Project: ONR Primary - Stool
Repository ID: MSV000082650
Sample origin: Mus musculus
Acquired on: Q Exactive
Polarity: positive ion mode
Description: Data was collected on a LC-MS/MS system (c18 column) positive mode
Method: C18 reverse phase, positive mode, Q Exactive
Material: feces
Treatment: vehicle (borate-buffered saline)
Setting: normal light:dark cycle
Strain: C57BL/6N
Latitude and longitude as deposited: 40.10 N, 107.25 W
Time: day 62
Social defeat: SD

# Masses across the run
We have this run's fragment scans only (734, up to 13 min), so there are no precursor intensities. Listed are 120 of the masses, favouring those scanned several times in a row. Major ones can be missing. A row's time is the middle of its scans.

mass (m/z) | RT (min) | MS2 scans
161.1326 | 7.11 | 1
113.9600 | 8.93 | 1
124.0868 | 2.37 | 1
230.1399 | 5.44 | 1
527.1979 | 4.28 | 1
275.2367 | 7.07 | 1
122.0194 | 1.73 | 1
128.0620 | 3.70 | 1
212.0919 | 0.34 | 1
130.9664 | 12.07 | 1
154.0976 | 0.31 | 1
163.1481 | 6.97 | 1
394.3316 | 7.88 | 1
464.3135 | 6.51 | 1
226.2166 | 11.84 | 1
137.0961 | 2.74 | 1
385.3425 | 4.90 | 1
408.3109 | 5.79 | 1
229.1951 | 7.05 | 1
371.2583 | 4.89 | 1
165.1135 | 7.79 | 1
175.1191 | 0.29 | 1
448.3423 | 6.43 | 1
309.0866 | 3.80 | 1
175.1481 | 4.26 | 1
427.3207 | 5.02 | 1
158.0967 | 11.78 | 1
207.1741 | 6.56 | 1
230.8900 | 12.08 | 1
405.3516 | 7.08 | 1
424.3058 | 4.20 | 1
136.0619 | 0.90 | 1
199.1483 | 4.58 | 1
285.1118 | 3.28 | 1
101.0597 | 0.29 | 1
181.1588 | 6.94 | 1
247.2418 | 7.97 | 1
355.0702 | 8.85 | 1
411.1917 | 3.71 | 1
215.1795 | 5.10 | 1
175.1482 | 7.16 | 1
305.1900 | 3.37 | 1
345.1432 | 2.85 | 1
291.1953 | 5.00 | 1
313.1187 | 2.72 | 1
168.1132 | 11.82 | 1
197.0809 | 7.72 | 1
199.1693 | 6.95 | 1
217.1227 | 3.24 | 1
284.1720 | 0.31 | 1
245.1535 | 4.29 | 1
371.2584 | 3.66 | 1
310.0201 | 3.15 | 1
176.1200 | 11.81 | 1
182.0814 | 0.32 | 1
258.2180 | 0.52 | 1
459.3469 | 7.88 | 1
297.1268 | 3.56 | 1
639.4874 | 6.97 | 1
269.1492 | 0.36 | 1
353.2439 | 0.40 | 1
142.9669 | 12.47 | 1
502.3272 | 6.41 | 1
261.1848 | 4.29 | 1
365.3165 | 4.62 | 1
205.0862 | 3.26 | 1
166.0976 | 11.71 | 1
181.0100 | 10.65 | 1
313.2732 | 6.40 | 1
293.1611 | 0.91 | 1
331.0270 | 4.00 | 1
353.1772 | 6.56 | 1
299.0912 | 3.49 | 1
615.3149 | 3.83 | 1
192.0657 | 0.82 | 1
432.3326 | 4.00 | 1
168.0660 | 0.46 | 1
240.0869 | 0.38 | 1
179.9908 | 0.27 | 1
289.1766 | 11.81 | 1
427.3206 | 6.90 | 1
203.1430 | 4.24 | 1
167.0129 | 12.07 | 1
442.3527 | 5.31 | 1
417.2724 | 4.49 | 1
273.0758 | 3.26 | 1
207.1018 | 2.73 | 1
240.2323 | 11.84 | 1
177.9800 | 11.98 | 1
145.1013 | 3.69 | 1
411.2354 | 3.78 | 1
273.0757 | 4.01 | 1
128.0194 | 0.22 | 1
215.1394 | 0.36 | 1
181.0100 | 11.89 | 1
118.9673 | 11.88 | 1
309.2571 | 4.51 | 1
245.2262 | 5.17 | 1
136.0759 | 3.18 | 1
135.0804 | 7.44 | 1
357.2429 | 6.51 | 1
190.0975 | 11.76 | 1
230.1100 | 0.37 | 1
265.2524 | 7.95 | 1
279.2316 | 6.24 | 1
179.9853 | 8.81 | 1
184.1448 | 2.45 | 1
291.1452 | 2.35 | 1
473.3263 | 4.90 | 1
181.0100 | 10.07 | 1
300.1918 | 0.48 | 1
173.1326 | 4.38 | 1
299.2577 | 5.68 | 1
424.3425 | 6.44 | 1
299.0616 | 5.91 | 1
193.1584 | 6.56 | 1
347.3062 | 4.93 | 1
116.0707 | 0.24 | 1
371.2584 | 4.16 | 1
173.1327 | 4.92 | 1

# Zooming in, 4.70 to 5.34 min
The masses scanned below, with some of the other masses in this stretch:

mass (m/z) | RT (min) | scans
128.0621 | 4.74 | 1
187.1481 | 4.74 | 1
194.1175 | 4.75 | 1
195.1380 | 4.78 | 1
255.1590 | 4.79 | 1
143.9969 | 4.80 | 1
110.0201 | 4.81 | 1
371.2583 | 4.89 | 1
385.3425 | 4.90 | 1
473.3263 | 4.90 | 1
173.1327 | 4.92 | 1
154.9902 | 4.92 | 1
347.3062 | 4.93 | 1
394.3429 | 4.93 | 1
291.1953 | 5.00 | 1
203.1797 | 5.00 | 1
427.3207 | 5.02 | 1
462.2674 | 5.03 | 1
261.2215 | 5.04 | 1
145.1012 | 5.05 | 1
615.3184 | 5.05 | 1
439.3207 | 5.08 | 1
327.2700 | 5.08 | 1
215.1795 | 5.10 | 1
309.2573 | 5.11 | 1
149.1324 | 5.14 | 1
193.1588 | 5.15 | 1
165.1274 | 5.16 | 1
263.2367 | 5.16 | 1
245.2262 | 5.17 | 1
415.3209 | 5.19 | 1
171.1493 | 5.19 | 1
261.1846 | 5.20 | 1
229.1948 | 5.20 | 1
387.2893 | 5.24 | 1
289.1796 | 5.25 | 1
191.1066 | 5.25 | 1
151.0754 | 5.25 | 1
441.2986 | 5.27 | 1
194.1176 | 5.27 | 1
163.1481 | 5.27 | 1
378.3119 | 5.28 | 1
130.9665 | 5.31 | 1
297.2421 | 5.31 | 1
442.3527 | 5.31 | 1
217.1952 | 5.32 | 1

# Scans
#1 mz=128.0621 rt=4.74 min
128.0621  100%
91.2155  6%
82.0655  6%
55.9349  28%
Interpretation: Reads as inorganic or metal-containing ion. A better scan would help confirm this. Confidence 0.78.

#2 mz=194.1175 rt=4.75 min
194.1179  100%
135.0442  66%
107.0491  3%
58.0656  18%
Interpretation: [M]+ of C11H16NO2; best candidate, uncertain: (4-carboxyphenyl)methyl-trimethylazanium, C[N+](C)(C)Cc1ccc(C(=O)O)cc1. Confidence 0.58.
Candidates for C11H16NO2 [M]+, with the chance of each:
(4-carboxyphenyl)methyl-trimethylazanium, C[N+](C)(C)Cc1ccc(C(=O)O)cc1: 58%
(3-carboxyphenyl)methyl-trimethylazanium, C[N+](C)(C)Cc1cccc(C(=O)O)c1: 6%
something else: 36%
Peaks:
58.0656 C3H8N+ (loss of C8H8O2)
107.0491 C7H7O+ (loss of C4H9NO)
135.0442 C8H7O2+ (loss of C3H9N)
194.1179 precursor

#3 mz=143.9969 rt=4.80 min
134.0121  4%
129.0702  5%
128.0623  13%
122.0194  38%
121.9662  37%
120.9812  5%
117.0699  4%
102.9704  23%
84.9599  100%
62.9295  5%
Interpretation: Reads as inorganic or metal-containing ion. Confidence 0.80.

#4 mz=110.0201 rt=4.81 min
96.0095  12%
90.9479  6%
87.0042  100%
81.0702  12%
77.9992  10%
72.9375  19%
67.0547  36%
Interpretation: Reads as inorganic or metal-containing ion. A better scan would help confirm this. Confidence 0.90.

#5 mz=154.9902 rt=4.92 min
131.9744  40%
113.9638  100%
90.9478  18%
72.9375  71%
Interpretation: Reads as inorganic or metal-containing ion. Confidence 0.80.

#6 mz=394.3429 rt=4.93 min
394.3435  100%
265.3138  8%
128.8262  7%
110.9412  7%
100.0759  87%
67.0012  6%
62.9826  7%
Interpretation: C23H44N3O2+; most likely C23H43N3O2 as [M+H]+. No structure assigned. A better scan would help confirm this. Confidence 0.74.
Candidates for C23H43N3O2 [M+H]+, with the chance of each:
CCCCCC=CCC=CCCCC(=O)NCCCCNCCCNC(C)=O (in silico): 12%
something else: 88%
Peaks:
100.0759 C5H10NO+
394.3435 precursor

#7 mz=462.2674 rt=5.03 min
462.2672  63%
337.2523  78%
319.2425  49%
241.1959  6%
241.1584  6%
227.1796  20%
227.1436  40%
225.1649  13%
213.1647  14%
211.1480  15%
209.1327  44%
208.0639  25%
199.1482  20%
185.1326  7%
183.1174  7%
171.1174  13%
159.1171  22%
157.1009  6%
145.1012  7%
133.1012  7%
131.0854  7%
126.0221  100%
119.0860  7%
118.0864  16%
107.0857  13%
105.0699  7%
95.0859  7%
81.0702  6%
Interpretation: Ion formula probably C26H40NO4S+. Confidence 0.64.
Peaks:
81.0702 C6H9+
95.0859 C7H11+
105.0699 C8H9+
107.0857 C8H11+
118.0864 C5H12NO2+
119.0860 C9H11+
126.0221 C2H8NO3S+
131.0854 C10H11+
133.1012 C10H13+
145.1012 C11H13+
157.1009 C12H13+
159.1171 C12H15+
171.1174 C13H15+
183.1174 C14H15+
185.1326 C14H17+
199.1482 C15H19+
208.0639 C7H14NO4S+
209.1327 C16H17+
211.1480 C16H19+
213.1647 C16H21+
225.1649 C17H21+
227.1436 C16H19O+
227.1796 C17H23+
241.1584 C17H21O+
241.1959 C18H25+
319.2425 C24H31+
337.2523 C24H33O+ (loss of C2H7NO3S)
462.2672 precursor

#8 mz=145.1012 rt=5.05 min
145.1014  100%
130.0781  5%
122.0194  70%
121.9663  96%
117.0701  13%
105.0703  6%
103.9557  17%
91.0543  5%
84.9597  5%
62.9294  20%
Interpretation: Composition C11H13+; not identified further. A better scan would help confirm this. Much of the strong signal is not assigned to this ion.

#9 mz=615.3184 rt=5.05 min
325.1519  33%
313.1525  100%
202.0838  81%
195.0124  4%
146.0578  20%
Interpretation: Likely Urobilinogen, CCC1=C(C)C(Cc2[nH]c(Cc3[nH]c(CC4NC(=O)C(C)=C4CC)c(C)c3CCC(=O)O)c(CCC(=O)O)c2C)NC1=O (C33H44N4O6, [M+Na]+). Confidence 0.73.
Candidates for C33H44N4O6 [M+Na]+, with the chance of each:
Urobilinogen, CCC1=C(C)C(Cc2[nH]c(Cc3[nH]c(CC4NC(=O)C(C)=C4CC)c(C)c3CCC(=O)O)c(CCC(=O)O)c2C)NC1=O: 73%
CCC1=C(C)C(Cc2[nH]c(Cc3[nH]c(CC4NC(=O)C(CC)=C4C)c(C)c3CCC(=O)O)c(CCC(=O)O)c2C)NC1=O: 8%
something else: 19%
Peaks:
146.0578 C7H9NNaO+
195.0124 C4H4N4NaO4+
202.0838 C10H13NNaO2+

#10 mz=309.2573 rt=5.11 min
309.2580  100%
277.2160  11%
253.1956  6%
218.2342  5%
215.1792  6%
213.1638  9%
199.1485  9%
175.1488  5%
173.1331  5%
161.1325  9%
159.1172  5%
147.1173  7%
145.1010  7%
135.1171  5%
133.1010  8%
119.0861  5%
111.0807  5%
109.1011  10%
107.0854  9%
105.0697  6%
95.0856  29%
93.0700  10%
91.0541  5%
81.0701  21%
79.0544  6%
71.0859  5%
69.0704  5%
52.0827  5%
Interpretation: Ion formula probably C23H33+. A better scan would help confirm this. Confidence 0.78.
Peaks:
69.0704 C5H9+
71.0859 C5H11+
79.0544 C6H7+
81.0701 C6H9+
91.0541 C7H7+
93.0700 C7H9+
95.0856 C7H11+
105.0697 C8H9+
107.0854 C8H11+
109.1011 C8H13+
119.0861 C9H11+ (loss of C14H22)
133.1010 C10H13+ (loss of C13H20)
135.1171 C10H15+ (loss of C13H18)
145.1010 C11H13+ (loss of C12H20)
147.1173 C11H15+ (loss of C12H18)
159.1172 C12H15+ (loss of C11H18)
161.1325 C12H17+ (loss of C11H16)
173.1331 C13H17+ (loss of C10H16)
175.1488 C13H19+ (loss of C10H14)
199.1485 C15H19+ (loss of C8H14)
213.1638 C16H21+ (loss of C7H12)
215.1792 C16H23+ (loss of C7H10)
253.1956 C19H25+ (loss of C4H8)
309.2580 precursor

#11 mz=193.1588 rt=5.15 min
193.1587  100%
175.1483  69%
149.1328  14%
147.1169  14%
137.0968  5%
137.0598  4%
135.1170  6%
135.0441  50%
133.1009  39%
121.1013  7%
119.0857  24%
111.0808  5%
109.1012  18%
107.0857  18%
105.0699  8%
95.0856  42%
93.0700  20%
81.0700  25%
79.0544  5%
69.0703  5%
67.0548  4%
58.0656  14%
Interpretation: C13H21O+; most likely C13H20O as [M+H]+. No structure assigned. Confidence 0.80.
Peaks:
67.0548 C5H7+ (loss of C8H14O)
69.0703 C5H9+ (loss of C8H12O)
79.0544 C6H7+ (loss of C7H14O)
81.0700 C6H9+ (loss of C7H12O)
93.0700 C7H9+ (loss of C6H12O)
95.0856 C7H11+ (loss of C6H10O)
105.0699 C8H9+ (loss of C5H12O)
107.0857 C8H11+ (loss of C5H10O)
109.1012 C8H13+ (loss of C5H8O)
111.0808 C7H11O+ (loss of C6H10)
119.0857 C9H11+ (loss of C4H10O)
121.1013 C9H13+ (loss of C4H8O)
133.1009 C10H13+ (loss of C3H8O)
135.1170 C10H15+ (loss of C3H6O)
137.0968 C9H13O+ (loss of C4H8)
147.1169 C11H15+ (loss of C2H6O)
149.1328 C11H17+ (loss of C2H4O)
175.1483 C13H19+ (loss of H2O)
193.1587 precursor

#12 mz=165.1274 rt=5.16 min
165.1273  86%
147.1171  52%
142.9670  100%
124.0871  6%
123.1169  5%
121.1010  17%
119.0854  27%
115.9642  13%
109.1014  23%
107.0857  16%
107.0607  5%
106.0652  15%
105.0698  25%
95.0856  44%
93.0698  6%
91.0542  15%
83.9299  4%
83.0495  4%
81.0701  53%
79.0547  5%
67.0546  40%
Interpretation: Composition C11H17O+; not identified further. Confidence 1.00.
Peaks:
67.0546 C5H7+ (loss of C6H10O)
79.0547 C6H7+ (loss of C5H10O)
81.0701 C6H9+ (loss of C5H8O)
83.0495 C5H7O+ (loss of C6H10)
91.0542 C7H7+ (loss of C4H10O)
93.0698 C7H9+ (loss of C4H8O)
95.0856 C7H11+ (loss of C4H6O)
105.0698 C8H9+ (loss of C3H8O)
107.0857 C8H11+ (loss of C3H6O)
109.1014 C8H13+ (loss of C3H4O)
119.0854 C9H11+ (loss of C2H6O)
121.1010 C9H13+ (loss of C2H4O)
123.1169 C9H15+ (loss of C2H2O)
147.1171 C11H15+ (loss of H2O)
165.1273 precursor

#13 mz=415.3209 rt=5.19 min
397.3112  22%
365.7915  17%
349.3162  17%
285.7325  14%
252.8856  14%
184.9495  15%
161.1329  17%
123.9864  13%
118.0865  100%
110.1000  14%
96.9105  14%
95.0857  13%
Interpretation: Ion formula probably C27H43O3+.

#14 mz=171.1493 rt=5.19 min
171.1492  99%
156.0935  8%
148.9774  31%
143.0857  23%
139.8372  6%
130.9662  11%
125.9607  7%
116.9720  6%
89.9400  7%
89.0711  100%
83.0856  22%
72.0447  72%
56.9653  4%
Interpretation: [M+H]+ of C9H18N2O; best candidate, uncertain: 3-Cyclohexyl-1,1-dimethylurea, CN(C)C(=O)NC1CCCCC1. Confidence 0.55.
Candidates for C9H18N2O [M+H]+, with the chance of each:
3-Cyclohexyl-1,1-dimethylurea, CN(C)C(=O)NC1CCCCC1: 55%
something else: 45%
Peaks:
72.0447 C3H6NO+ (loss of C6H13N)
83.0856 C6H11+ (loss of C3H8N2O)
89.0711 C3H9N2O+ (loss of C6H10)
171.1492 precursor

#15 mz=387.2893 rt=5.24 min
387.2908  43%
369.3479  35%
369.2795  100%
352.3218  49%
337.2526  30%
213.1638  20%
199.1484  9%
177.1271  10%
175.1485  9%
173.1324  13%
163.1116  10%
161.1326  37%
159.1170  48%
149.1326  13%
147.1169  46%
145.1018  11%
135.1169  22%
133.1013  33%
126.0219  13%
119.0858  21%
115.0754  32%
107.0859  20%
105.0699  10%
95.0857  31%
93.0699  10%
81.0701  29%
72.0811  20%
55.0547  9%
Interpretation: [M+H-2H2O]+ of C25H42O5; probably COC(=O)CCC(C)C1CCC2C3C(O)C(O)C4CC(O)CCC4(C)C3CCC12C or a near isomer. Confidence 0.81.
Candidates, with the chance of each:
COC(=O)CCC(C)C1CCC2C3C(O)C(O)C4CC(O)CCC4(C)C3CCC12C as [M+H-2H2O]+: 22%
COC(=O)CCC(C)C1CCC2C3C(O)CC4(O)CC(O)CCC4(C)C3CCC12C as [M+H-2H2O]+: 8%
COC(=O)CCC(C)C1CCC2C3CC(=O)C4CC(O)CCC4(C)C3CCC12C as [M+H-H2O]+: 4%
something else: 66%
Peaks:
55.0547 C4H7+
81.0701 C6H9+
93.0699 C7H9+
95.0857 C7H11+
105.0699 C8H9+
107.0859 C8H11+
115.0754 C6H11O2+
119.0858 C9H11+
133.1013 C10H13+
135.1169 C10H15+
145.1018 C11H13+
147.1169 C11H15+
149.1326 C11H17+
159.1170 C12H15+
161.1326 C12H17+
163.1116 C11H15O+
173.1324 C13H17+
175.1485 C13H19+
177.1271 C12H17O+
199.1484 C15H19+ (loss of C10H20O3)
213.1638 C16H21+ (loss of C9H18O3)
337.2526 C24H33O+
369.2795 C25H37O2+ (loss of H2O)
387.2908 precursor

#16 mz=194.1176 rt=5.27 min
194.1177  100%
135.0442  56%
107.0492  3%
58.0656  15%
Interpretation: [M]+ of C11H16NO2; best candidate, uncertain: (4-carboxyphenyl)methyl-trimethylazanium, C[N+](C)(C)Cc1ccc(C(=O)O)cc1. Confidence 0.58.
Candidates for C11H16NO2 [M]+, with the chance of each:
(4-carboxyphenyl)methyl-trimethylazanium, C[N+](C)(C)Cc1ccc(C(=O)O)cc1: 58%
(3-carboxyphenyl)methyl-trimethylazanium, C[N+](C)(C)Cc1cccc(C(=O)O)c1: 6%
something else: 36%
Peaks:
58.0656 C3H8N+ (loss of C8H8O2)
107.0492 C7H7O+ (loss of C4H9NO)
135.0442 C8H7O2+ (loss of C3H9N)
194.1177 precursor

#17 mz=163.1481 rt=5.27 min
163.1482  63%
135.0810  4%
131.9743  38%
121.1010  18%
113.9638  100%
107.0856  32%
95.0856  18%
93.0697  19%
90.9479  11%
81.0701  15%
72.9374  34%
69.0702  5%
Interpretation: Composition C12H19+; not identified further. A better scan would help confirm this. Much of the strong signal is not assigned to this ion.

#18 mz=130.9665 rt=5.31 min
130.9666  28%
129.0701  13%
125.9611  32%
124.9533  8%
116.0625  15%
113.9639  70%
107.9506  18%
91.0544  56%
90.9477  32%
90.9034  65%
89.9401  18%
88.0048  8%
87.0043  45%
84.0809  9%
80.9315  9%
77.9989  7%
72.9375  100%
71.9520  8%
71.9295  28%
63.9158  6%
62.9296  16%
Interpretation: Reads as inorganic or metal-containing ion. Confidence 0.80.

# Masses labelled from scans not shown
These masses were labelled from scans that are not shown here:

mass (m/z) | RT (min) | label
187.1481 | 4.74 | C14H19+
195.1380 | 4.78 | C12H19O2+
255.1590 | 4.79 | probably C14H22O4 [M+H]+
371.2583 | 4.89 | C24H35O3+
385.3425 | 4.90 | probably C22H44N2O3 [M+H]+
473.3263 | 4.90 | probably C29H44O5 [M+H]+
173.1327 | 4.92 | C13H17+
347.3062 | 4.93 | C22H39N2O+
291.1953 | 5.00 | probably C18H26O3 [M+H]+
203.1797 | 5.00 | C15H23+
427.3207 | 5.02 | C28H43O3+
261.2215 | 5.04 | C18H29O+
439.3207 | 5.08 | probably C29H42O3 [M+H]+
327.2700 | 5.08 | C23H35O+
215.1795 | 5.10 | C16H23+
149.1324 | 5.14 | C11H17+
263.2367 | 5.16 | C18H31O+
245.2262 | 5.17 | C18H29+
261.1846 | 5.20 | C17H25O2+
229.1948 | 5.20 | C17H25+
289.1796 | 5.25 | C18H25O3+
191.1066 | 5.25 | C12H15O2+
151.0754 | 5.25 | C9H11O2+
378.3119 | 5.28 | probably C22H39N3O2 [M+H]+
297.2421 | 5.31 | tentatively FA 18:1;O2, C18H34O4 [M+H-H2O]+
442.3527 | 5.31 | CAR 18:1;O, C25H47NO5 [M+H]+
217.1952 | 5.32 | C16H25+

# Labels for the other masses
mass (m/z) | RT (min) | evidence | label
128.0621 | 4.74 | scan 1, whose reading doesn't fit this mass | unknown
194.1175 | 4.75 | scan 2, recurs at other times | tentatively (4-carboxyphenyl)methyl-trimethylazanium, C11H16NO2 [M]+, usually a lab contaminant (perhaps background, or a peak's tail)
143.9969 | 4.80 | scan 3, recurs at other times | probably an inorganic or metal-containing ion (perhaps background, or a peak's tail)
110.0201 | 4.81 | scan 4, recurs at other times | probably an inorganic or metal-containing ion (perhaps background, or a peak's tail)
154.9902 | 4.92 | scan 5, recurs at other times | probably an inorganic or metal-containing ion (perhaps background, or a peak's tail)
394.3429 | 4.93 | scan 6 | probably C23H43N3O2 [M+H]+
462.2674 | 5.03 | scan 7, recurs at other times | tentatively C26H40NO4S+ (perhaps background, or a peak's tail)
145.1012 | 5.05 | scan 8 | probably C11H13+ (the spectrum may be mixed)
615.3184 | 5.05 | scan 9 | likely Urobilinogen, C33H44N4O6 [M+Na]+
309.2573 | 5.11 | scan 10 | tentatively C23H33+
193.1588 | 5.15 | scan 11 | probably C13H20O [M+H]+
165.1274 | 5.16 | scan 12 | C11H17O+
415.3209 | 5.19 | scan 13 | tentatively C27H43O3+
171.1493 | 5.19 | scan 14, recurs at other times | tentatively 3-Cyclohexyl-1,1-dimethylurea, C9H18N2O [M+H]+ (perhaps background, or a peak's tail)
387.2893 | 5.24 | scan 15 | likely COC(=O)CCC(C)C1CCC2C3C(O)C(O)C4CC(O)CCC4(C)C3CCC12C or an isomer, C25H42O5 [M+H-2H2O]+
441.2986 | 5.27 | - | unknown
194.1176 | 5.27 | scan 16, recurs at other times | tentatively (4-carboxyphenyl)methyl-trimethylazanium, C11H16NO2 [M]+, usually a lab contaminant (perhaps background, or a peak's tail)
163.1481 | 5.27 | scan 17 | probably C12H19+ (the spectrum may be mixed)
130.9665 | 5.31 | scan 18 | probably an inorganic or metal-containing ion